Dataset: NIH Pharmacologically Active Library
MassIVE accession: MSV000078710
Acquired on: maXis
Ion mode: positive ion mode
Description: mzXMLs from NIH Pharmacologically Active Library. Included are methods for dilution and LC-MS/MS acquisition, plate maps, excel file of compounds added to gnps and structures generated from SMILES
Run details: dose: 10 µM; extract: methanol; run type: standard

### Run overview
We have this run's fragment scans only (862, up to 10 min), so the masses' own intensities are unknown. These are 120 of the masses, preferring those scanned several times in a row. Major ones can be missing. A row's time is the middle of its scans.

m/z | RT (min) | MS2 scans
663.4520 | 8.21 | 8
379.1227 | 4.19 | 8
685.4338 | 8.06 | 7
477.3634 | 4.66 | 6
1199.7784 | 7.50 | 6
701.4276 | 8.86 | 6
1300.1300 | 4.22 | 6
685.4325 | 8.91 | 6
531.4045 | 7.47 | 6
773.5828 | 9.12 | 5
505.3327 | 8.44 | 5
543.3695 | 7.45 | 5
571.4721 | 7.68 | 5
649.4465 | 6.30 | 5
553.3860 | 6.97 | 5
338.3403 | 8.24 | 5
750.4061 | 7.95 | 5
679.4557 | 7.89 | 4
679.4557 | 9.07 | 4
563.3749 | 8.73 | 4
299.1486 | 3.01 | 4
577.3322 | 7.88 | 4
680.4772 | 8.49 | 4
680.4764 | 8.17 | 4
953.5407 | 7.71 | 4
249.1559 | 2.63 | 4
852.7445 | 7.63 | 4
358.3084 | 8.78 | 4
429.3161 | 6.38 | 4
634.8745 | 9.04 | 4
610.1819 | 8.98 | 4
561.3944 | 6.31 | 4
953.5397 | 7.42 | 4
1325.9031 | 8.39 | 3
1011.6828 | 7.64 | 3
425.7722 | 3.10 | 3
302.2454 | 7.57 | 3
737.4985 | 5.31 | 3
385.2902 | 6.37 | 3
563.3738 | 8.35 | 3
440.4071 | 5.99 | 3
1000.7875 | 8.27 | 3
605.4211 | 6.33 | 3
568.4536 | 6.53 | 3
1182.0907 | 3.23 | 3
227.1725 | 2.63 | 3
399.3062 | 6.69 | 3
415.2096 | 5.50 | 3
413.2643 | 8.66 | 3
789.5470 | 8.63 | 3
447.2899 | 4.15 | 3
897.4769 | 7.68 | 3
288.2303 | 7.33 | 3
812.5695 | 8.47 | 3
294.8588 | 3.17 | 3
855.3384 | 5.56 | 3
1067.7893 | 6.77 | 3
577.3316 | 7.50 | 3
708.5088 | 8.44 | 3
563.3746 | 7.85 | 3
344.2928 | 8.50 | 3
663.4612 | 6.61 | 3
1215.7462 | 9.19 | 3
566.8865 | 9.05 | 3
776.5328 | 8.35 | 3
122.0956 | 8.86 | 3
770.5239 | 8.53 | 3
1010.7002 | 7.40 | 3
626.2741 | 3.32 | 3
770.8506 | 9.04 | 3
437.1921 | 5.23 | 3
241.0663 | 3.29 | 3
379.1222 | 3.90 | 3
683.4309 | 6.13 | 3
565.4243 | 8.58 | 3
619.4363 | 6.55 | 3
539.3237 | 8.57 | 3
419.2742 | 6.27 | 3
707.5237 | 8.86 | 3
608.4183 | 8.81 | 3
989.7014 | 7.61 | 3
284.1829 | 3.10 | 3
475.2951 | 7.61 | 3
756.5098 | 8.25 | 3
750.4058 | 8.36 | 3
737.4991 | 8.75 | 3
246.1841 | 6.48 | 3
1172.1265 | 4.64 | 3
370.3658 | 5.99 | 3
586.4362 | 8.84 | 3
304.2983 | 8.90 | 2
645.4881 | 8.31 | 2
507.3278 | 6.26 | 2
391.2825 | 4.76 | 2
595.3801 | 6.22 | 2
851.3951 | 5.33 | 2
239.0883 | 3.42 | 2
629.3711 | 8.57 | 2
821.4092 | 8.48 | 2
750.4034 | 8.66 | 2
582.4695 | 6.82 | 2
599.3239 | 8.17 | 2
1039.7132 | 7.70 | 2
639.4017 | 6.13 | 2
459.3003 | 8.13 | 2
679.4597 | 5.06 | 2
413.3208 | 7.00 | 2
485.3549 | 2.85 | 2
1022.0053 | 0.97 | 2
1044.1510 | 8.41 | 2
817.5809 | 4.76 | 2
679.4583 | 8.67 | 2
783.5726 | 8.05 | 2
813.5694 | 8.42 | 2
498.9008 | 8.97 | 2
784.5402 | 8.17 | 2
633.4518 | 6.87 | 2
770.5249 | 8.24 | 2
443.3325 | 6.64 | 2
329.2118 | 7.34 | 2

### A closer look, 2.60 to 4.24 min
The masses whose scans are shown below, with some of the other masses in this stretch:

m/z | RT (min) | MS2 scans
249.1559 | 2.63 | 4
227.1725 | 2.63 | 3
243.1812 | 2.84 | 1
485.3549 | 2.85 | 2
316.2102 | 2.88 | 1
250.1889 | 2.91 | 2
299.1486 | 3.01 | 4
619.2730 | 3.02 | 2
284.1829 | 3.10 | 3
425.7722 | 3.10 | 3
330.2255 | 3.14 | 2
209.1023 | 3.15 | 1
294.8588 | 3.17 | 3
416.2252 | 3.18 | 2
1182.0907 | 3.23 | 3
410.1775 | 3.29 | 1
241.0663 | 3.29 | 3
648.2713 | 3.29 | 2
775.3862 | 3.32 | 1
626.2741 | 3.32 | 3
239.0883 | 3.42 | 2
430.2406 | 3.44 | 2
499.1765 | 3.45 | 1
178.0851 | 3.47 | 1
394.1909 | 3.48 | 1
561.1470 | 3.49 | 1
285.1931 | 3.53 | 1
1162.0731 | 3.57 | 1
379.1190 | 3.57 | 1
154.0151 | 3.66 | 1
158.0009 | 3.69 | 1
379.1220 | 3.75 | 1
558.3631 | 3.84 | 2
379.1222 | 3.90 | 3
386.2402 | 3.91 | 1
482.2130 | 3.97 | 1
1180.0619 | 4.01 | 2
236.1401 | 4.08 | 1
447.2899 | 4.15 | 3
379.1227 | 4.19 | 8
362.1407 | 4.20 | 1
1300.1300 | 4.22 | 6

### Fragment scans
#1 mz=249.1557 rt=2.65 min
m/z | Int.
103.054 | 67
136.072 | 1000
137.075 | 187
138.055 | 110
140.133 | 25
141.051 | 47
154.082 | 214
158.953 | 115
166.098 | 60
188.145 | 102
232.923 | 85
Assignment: Tentative composition C12H22N2NaO2+.
Annotated peaks:
- m/z 103.054 C8H7+
- m/z 136.072 C6H11NNaO+
- m/z 138.055 C7H8NO2+
- m/z 154.082 C6H13NNaO2+ (loss of C6H9N)

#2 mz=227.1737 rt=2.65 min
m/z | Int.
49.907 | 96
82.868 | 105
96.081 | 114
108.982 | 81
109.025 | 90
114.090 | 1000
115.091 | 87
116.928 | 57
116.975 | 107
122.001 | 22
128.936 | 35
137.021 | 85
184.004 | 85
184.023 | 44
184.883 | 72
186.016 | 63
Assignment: Tentative composition C12H23N2O2+. This scan alone may not settle the call.
Annotated peaks:
- m/z 96.081 C6H10N+
- m/z 114.090 C6H12NO+

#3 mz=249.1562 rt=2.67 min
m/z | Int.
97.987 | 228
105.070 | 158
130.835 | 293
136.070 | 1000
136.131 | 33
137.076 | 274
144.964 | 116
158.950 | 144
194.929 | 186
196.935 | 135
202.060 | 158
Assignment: The ion is C12H22N2NaO2+. This scan alone may not settle the call. Some main peaks are unassigned, so the spectrum may be mixed.

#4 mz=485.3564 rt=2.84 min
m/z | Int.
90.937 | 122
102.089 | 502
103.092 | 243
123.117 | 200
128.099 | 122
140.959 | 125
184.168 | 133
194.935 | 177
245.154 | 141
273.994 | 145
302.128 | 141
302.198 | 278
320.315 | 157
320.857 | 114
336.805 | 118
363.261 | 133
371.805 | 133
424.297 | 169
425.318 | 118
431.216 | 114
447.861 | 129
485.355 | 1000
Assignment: Tentative composition C26H49N2O6+. This scan alone may not settle the call.

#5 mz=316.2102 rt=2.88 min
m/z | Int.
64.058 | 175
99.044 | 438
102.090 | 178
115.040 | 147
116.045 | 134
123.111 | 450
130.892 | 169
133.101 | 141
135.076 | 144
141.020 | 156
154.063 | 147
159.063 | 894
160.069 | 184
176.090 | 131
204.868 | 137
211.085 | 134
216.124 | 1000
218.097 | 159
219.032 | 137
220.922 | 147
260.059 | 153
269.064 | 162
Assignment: Tentative composition C16H30NO5+. This scan alone may not settle the call. Some main peaks are unassigned, so the spectrum may be mixed.

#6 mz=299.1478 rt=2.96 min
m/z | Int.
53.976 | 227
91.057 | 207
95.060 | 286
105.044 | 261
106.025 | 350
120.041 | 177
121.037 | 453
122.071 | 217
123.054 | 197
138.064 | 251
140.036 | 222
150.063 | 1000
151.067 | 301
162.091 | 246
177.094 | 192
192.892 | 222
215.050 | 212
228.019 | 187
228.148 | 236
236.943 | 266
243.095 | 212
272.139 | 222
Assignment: The ion is C16H19N4O2+. Some main peaks are unassigned, so the spectrum may be mixed.

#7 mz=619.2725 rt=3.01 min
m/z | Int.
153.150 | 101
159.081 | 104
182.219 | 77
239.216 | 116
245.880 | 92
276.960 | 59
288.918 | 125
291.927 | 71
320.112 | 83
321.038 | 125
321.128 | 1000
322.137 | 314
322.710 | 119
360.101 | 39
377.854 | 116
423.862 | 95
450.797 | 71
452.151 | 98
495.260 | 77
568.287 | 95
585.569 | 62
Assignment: Tentative composition C30H44NaO12+.
Annotated peaks:
- m/z 159.081 C11H11O+

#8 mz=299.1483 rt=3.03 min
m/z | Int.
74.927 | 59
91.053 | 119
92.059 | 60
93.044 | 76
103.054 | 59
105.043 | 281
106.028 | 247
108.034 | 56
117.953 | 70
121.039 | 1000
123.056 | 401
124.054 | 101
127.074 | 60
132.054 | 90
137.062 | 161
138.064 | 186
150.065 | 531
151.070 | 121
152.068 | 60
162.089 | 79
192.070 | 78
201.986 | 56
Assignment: Nialamide, O=C(CCNNC(=O)c1ccncc1)NCc1ccccc1; C16H18N4O2, [M+H]+. No standard was run.
Annotated peaks:
- m/z 91.053 C7H7+ benzyl/tropylium
- m/z 93.044 C5H5N2+
- m/z 103.054 C8H7+
- m/z 105.043 C6H5N2+
- m/z 106.028 C6H4NO+
- m/z 121.039 C6H5N2O+
- m/z 123.056 C6H7N2O+
- m/z 127.074 C7H11O2+
- m/z 132.054 C7H6N3+
- m/z 150.065 C7H8N3O+
Possible structures for C16H18N4O2 [M+H]+ (probability):
- Nialamide, O=C(CCNNC(=O)c1ccncc1)NCc1ccccc1: 98%
- other: 2%

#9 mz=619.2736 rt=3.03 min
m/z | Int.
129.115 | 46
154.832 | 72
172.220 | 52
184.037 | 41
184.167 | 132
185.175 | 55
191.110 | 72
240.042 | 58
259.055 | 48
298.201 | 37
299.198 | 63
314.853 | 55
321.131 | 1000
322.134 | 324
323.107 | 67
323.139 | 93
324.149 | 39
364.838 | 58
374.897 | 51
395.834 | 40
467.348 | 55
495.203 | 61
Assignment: Appears at about the same time as scan 8, and the two masses fit one molecule, C16H18N4O2, as [M+H]+ there and [2M+Na]+ here. Going by this scan only: Tentative composition C30H44NaO12+.
Annotated peaks:
- m/z 495.203 C28H31O8+

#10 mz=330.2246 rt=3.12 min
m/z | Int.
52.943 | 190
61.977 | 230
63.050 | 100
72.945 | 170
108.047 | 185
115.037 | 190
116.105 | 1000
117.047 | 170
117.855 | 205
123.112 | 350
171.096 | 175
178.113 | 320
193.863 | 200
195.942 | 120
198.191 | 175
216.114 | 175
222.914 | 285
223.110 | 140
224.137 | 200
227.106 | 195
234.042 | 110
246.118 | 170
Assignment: Tentative composition C17H32NO5+. This scan alone may not settle the call. Some main peaks are unassigned, so the spectrum may be mixed.

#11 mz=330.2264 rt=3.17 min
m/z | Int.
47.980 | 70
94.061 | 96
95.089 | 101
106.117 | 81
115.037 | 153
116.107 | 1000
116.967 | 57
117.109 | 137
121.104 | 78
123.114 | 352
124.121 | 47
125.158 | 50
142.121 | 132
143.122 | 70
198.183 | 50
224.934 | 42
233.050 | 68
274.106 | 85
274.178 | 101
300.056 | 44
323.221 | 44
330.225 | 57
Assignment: C17H32NO5+; most likely C17H31NO5 as [M+H]+. No structure assigned. This scan alone may not settle the call.
Annotated peaks:
- m/z 115.037 C5H7O3+
- m/z 116.107 C6H14NO+
- m/z 142.121 C8H16NO+
- m/z 198.183 C12H24NO+
- m/z 330.225 C17H32NO5+ precursor
Possible structures for C17H31NO5 [M+H]+ (probability):
- COCCN1C(C)(C)CC(OC(=O)CCCC(=O)O)CC1(C)C (in silico): 7%
- COCCN1C(C)(C)CC(OC(=O)CCC(=O)OC)CC1(C)C (in silico): 5%
- other: 88%

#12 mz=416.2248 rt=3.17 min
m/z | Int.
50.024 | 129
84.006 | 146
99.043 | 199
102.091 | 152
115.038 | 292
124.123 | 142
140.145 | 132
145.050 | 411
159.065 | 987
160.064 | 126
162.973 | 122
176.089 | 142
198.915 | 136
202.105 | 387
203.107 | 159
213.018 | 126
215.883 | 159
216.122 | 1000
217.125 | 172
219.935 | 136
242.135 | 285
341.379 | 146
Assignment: C20H34NO8+; most likely C20H33NO8 as [M+H]+. No structure assigned.
Annotated peaks:
- m/z 84.006 C3H2NO2+
- m/z 99.043 C5H7O2+
- m/z 102.091 C5H12NO+
- m/z 115.038 C5H7O3+
- m/z 140.145 C9H18N+
- m/z 145.050 C6H9O4+
- m/z 159.065 C7H11O4+
- m/z 202.105 C9H16NO4+
- m/z 216.122 C10H18NO4+
Possible structures for C20H33NO8 [M+H]+ (probability):
- COC(=O)CCC(=O)OCCN1C(C)(C)CC(OC(=O)CCC(=O)O)CC1(C)C (in silico): 17%
- other: 83%

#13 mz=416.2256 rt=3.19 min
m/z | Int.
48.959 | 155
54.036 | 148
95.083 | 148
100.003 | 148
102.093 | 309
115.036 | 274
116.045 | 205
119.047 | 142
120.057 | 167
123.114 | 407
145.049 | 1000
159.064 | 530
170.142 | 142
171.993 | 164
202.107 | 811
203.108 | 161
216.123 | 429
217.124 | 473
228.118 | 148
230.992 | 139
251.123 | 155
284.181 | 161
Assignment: C20H34NO8+; most likely C20H33NO8 as [M+H]+. No structure assigned. This scan alone may not settle the call.
Annotated peaks:
- m/z 100.003 C3H2NO3+
- m/z 102.093 C5H12NO+
- m/z 145.049 C6H9O4+
- m/z 159.064 C7H11O4+
- m/z 202.107 C9H16NO4+
- m/z 216.123 C10H18NO4+
Possible structures for C20H33NO8 [M+H]+ (probability):
- COC(=O)CCC(=O)OCCN1C(C)(C)CC(OC(=O)CCC(=O)O)CC1(C)C (in silico): 16%
- other: 84%

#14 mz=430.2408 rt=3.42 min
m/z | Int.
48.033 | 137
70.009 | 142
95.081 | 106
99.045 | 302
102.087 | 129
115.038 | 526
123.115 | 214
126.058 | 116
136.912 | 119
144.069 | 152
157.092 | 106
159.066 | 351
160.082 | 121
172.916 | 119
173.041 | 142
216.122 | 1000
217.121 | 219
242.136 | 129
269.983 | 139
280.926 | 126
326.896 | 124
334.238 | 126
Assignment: Likely COC(=O)CCC(=O)OCCN1C(C)(C)CC(OC(=O)CCC(=O)OC)CC1(C)C (C21H35NO8, [M+H]+). This scan alone may not settle the call.
Annotated peaks:
- m/z 99.045 C5H7O2+
- m/z 115.038 C5H7O3+
- m/z 123.115 C9H15+
- m/z 159.066 C7H11O4+
- m/z 216.122 C10H18NO4+
- m/z 217.121 C14H17O2+
- m/z 242.136 C12H20NO4+
- m/z 334.238 C20H32NO3+ (loss of CH4O5)
Possible structures for C21H35NO8 [M+H]+ (probability):
- COC(=O)CCC(=O)OCCN1C(C)(C)CC(OC(=O)CCC(=O)OC)CC1(C)C: 73%
- other: 27%

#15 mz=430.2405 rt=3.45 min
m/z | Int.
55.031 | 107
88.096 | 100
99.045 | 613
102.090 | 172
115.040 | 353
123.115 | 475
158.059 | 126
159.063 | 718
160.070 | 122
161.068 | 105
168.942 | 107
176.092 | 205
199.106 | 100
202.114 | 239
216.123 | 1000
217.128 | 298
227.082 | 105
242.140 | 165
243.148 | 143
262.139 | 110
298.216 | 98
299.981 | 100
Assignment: Likely COC(=O)CCC(=O)OCCN1C(C)(C)CC(OC(=O)CCC(=O)OC)CC1(C)C (C21H35NO8, [M+H]+).
Annotated peaks:
- m/z 99.045 C5H7O2+
- m/z 102.090 C5H12NO+
- m/z 115.040 C5H7O3+
- m/z 123.115 C9H15+
- m/z 158.059 C10H8NO+
- m/z 176.092 C7H14NO4+
- m/z 216.123 C10H18NO4+
- m/z 227.082 C18H11+
- m/z 242.140 C12H20NO4+
- m/z 298.216 C20H28NO+
Possible structures for C21H35NO8 [M+H]+ (probability):
- COC(=O)CCC(=O)OCCN1C(C)(C)CC(OC(=O)CCC(=O)OC)CC1(C)C: 74%
- other: 26%

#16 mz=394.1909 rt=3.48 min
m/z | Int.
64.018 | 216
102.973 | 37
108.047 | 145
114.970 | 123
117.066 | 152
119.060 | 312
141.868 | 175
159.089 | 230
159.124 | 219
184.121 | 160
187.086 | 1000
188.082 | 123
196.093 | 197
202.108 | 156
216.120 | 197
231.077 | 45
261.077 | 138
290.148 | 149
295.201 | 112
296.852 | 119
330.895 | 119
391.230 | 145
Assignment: Likely Pirenperone, Cc1nc2ccccn2c(=O)c1CCN1CCC(C(=O)c2ccc(F)cc2)CC1 (C23H24FN3O2, [M+H]+).
Annotated peaks:
- m/z 108.047 C3H7FNO2+
- m/z 117.066 C4H9N2O2+
- m/z 216.120 C14H15FN+
Possible structures for C23H24FN3O2 [M+H]+ (probability):
- Pirenperone, Cc1nc2ccccn2c(=O)c1CCN1CCC(C(=O)c2ccc(F)cc2)CC1: 84%
- other: 16%

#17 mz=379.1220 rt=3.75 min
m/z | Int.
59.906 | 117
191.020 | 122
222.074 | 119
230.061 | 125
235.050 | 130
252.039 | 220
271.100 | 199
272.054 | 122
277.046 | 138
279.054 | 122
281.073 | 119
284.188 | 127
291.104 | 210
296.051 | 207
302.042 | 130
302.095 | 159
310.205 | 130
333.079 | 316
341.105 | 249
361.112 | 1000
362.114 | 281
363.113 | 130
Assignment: Tentatively mefloquine, OC(c1cc(C(F)(F)F)nc2c(C(F)(F)F)cccc12)C1CCCCN1 (C17H16F6N2O, [M+H]+).
Annotated peaks:
- m/z 230.061 C8H9F5NO+
- m/z 235.050 C9H7F4N2O+
- m/z 277.046 C13H7F6+
- m/z 279.054 C11H8F5N2O+
- m/z 296.051 C12H8F6NO+ (loss of C5H9N)
- m/z 302.042 C14H6F6N+
- m/z 333.079 C15H11F6N2+ (loss of C2H6O)
- m/z 361.112 C17H15F6N2+ (loss of H2O)
Possible structures for C17H16F6N2O [M+H]+ (probability):
- mefloquine, OC(c1cc(C(F)(F)F)nc2c(C(F)(F)F)cccc12)C1CCCCN1: 58%
- other: 42%

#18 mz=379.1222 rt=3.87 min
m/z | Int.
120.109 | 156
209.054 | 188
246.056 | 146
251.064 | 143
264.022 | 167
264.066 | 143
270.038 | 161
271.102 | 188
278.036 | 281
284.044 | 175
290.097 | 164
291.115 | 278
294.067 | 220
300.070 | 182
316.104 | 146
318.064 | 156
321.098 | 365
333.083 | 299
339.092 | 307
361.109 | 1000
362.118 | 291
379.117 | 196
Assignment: Tentatively mefloquine, OC(c1cc(C(F)(F)F)nc2c(C(F)(F)F)cccc12)C1CCCCN1 (C17H16F6N2O, [M+H]+).
Annotated peaks:
- m/z 251.064 C7H9F6N2O+
- m/z 264.022 C11H4F6N+
- m/z 271.102 C13H14F3N2O+
- m/z 278.036 C12H6F6N+
- m/z 321.098 C14H14F5N2O+ (loss of C3H3F)
- m/z 333.083 C15H11F6N2+ (loss of C2H6O)
- m/z 339.092 C14H13F6N2O+ (loss of C3H4)
- m/z 361.109 C17H15F6N2+ (loss of H2O)
Possible structures for C17H16F6N2O [M+H]+ (probability):
- mefloquine, OC(c1cc(C(F)(F)F)nc2c(C(F)(F)F)cccc12)C1CCCCN1: 58%
- OCc1c(N2CCCCC2)c(C(F)(F)F)nc2c(C(F)(F)F)cccc12: 4%
- other: 38%

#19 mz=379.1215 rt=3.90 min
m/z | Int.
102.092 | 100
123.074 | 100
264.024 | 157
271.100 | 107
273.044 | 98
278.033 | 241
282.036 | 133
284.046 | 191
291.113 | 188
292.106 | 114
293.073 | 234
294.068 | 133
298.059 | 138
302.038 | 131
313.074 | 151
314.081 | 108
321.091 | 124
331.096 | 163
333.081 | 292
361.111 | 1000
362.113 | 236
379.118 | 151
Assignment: mefloquine, OC(c1cc(C(F)(F)F)nc2c(C(F)(F)F)cccc12)C1CCCCN1; C17H16F6N2O, [M+H]+. No standard was run.
Annotated peaks:
- m/z 102.092 C5H12NO+
- m/z 123.074 C4H9F2N2+
- m/z 264.024 C11H4F6N+
- m/z 282.036 C11H6F6NO+ (loss of C6H11N)
- m/z 284.046 C14H7F5N+
- m/z 294.068 C13H10F6N+ (loss of C4H7NO)
- m/z 302.038 C14H6F6N+
- m/z 333.081 C15H11F6N2+ (loss of C2H6O)
- m/z 361.111 C17H15F6N2+ (loss of H2O)
Possible structures for C17H16F6N2O [M+H]+ (probability):
- mefloquine, OC(c1cc(C(F)(F)F)nc2c(C(F)(F)F)cccc12)C1CCCCN1: 100%
- other: 0%

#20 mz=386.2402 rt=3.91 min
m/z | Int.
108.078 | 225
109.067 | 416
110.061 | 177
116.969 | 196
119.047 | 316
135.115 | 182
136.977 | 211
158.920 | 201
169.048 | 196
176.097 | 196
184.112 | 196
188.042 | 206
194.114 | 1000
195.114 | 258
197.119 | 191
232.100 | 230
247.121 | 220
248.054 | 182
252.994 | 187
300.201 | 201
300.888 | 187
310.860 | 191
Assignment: Tentative composition C22H32N3O3+. Some main peaks are unassigned, so the spectrum may be mixed.

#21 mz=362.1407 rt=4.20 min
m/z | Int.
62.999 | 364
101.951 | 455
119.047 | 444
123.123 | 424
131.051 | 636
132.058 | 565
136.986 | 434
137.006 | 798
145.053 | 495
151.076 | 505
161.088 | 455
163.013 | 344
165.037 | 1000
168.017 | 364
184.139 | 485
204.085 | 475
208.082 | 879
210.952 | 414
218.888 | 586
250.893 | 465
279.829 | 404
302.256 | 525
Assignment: Likely Benoxathian, COc1cccc(OC)c1OCCNCC1CSc2ccccc2O1 (C19H23NO4S, [M+H]+). Some main peaks are unassigned, so the spectrum may be mixed.

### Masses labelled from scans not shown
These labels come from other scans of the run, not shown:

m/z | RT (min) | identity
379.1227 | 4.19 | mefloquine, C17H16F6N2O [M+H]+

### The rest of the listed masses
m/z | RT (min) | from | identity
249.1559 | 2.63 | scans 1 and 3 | tentatively C12H22N2NaO2+
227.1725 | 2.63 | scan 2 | tentatively C12H23N2O2+
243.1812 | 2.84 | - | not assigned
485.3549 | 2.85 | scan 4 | tentatively C26H49N2O6+
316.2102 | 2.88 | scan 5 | tentatively C16H30NO5+ (the spectrum may be mixed)
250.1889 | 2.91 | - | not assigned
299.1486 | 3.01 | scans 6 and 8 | Nialamide, C16H18N4O2 [M+H]+
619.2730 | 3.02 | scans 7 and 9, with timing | tentatively C30H44NaO12+, though it may just be [2M+Na]+ of the molecule that gives 299.1486 (Nialamide)
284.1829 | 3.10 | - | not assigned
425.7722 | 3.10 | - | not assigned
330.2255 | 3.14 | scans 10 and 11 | probably C17H31NO5 [M+H]+
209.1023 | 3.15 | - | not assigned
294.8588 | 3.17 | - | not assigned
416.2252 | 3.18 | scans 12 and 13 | probably C20H33NO8 [M+H]+
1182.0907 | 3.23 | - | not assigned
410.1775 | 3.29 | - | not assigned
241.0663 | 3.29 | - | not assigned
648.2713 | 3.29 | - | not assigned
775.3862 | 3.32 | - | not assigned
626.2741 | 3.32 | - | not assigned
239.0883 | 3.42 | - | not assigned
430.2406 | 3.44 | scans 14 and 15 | likely COC(=O)CCC(=O)OCCN1C(C)(C)CC(OC(=O)CCC(=O)OC)CC1(C)C, C21H35NO8 [M+H]+, usually a lab contaminant
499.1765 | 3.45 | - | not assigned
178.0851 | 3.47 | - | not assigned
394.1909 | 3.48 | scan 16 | likely Pirenperone, C23H24FN3O2 [M+H]+
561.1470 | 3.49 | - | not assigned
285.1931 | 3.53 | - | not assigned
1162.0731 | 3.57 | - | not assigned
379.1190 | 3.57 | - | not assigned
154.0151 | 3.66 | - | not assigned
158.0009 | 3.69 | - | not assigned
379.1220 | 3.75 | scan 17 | tentatively mefloquine, C17H16F6N2O [M+H]+
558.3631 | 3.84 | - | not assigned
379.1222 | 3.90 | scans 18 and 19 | mefloquine, C17H16F6N2O [M+H]+
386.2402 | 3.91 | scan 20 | tentatively C22H32N3O3+ (the spectrum may be mixed)
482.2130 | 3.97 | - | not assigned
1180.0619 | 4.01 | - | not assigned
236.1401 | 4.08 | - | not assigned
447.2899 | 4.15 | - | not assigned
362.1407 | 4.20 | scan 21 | likely Benoxathian, C19H23NO4S [M+H]+ (the spectrum may be mixed)
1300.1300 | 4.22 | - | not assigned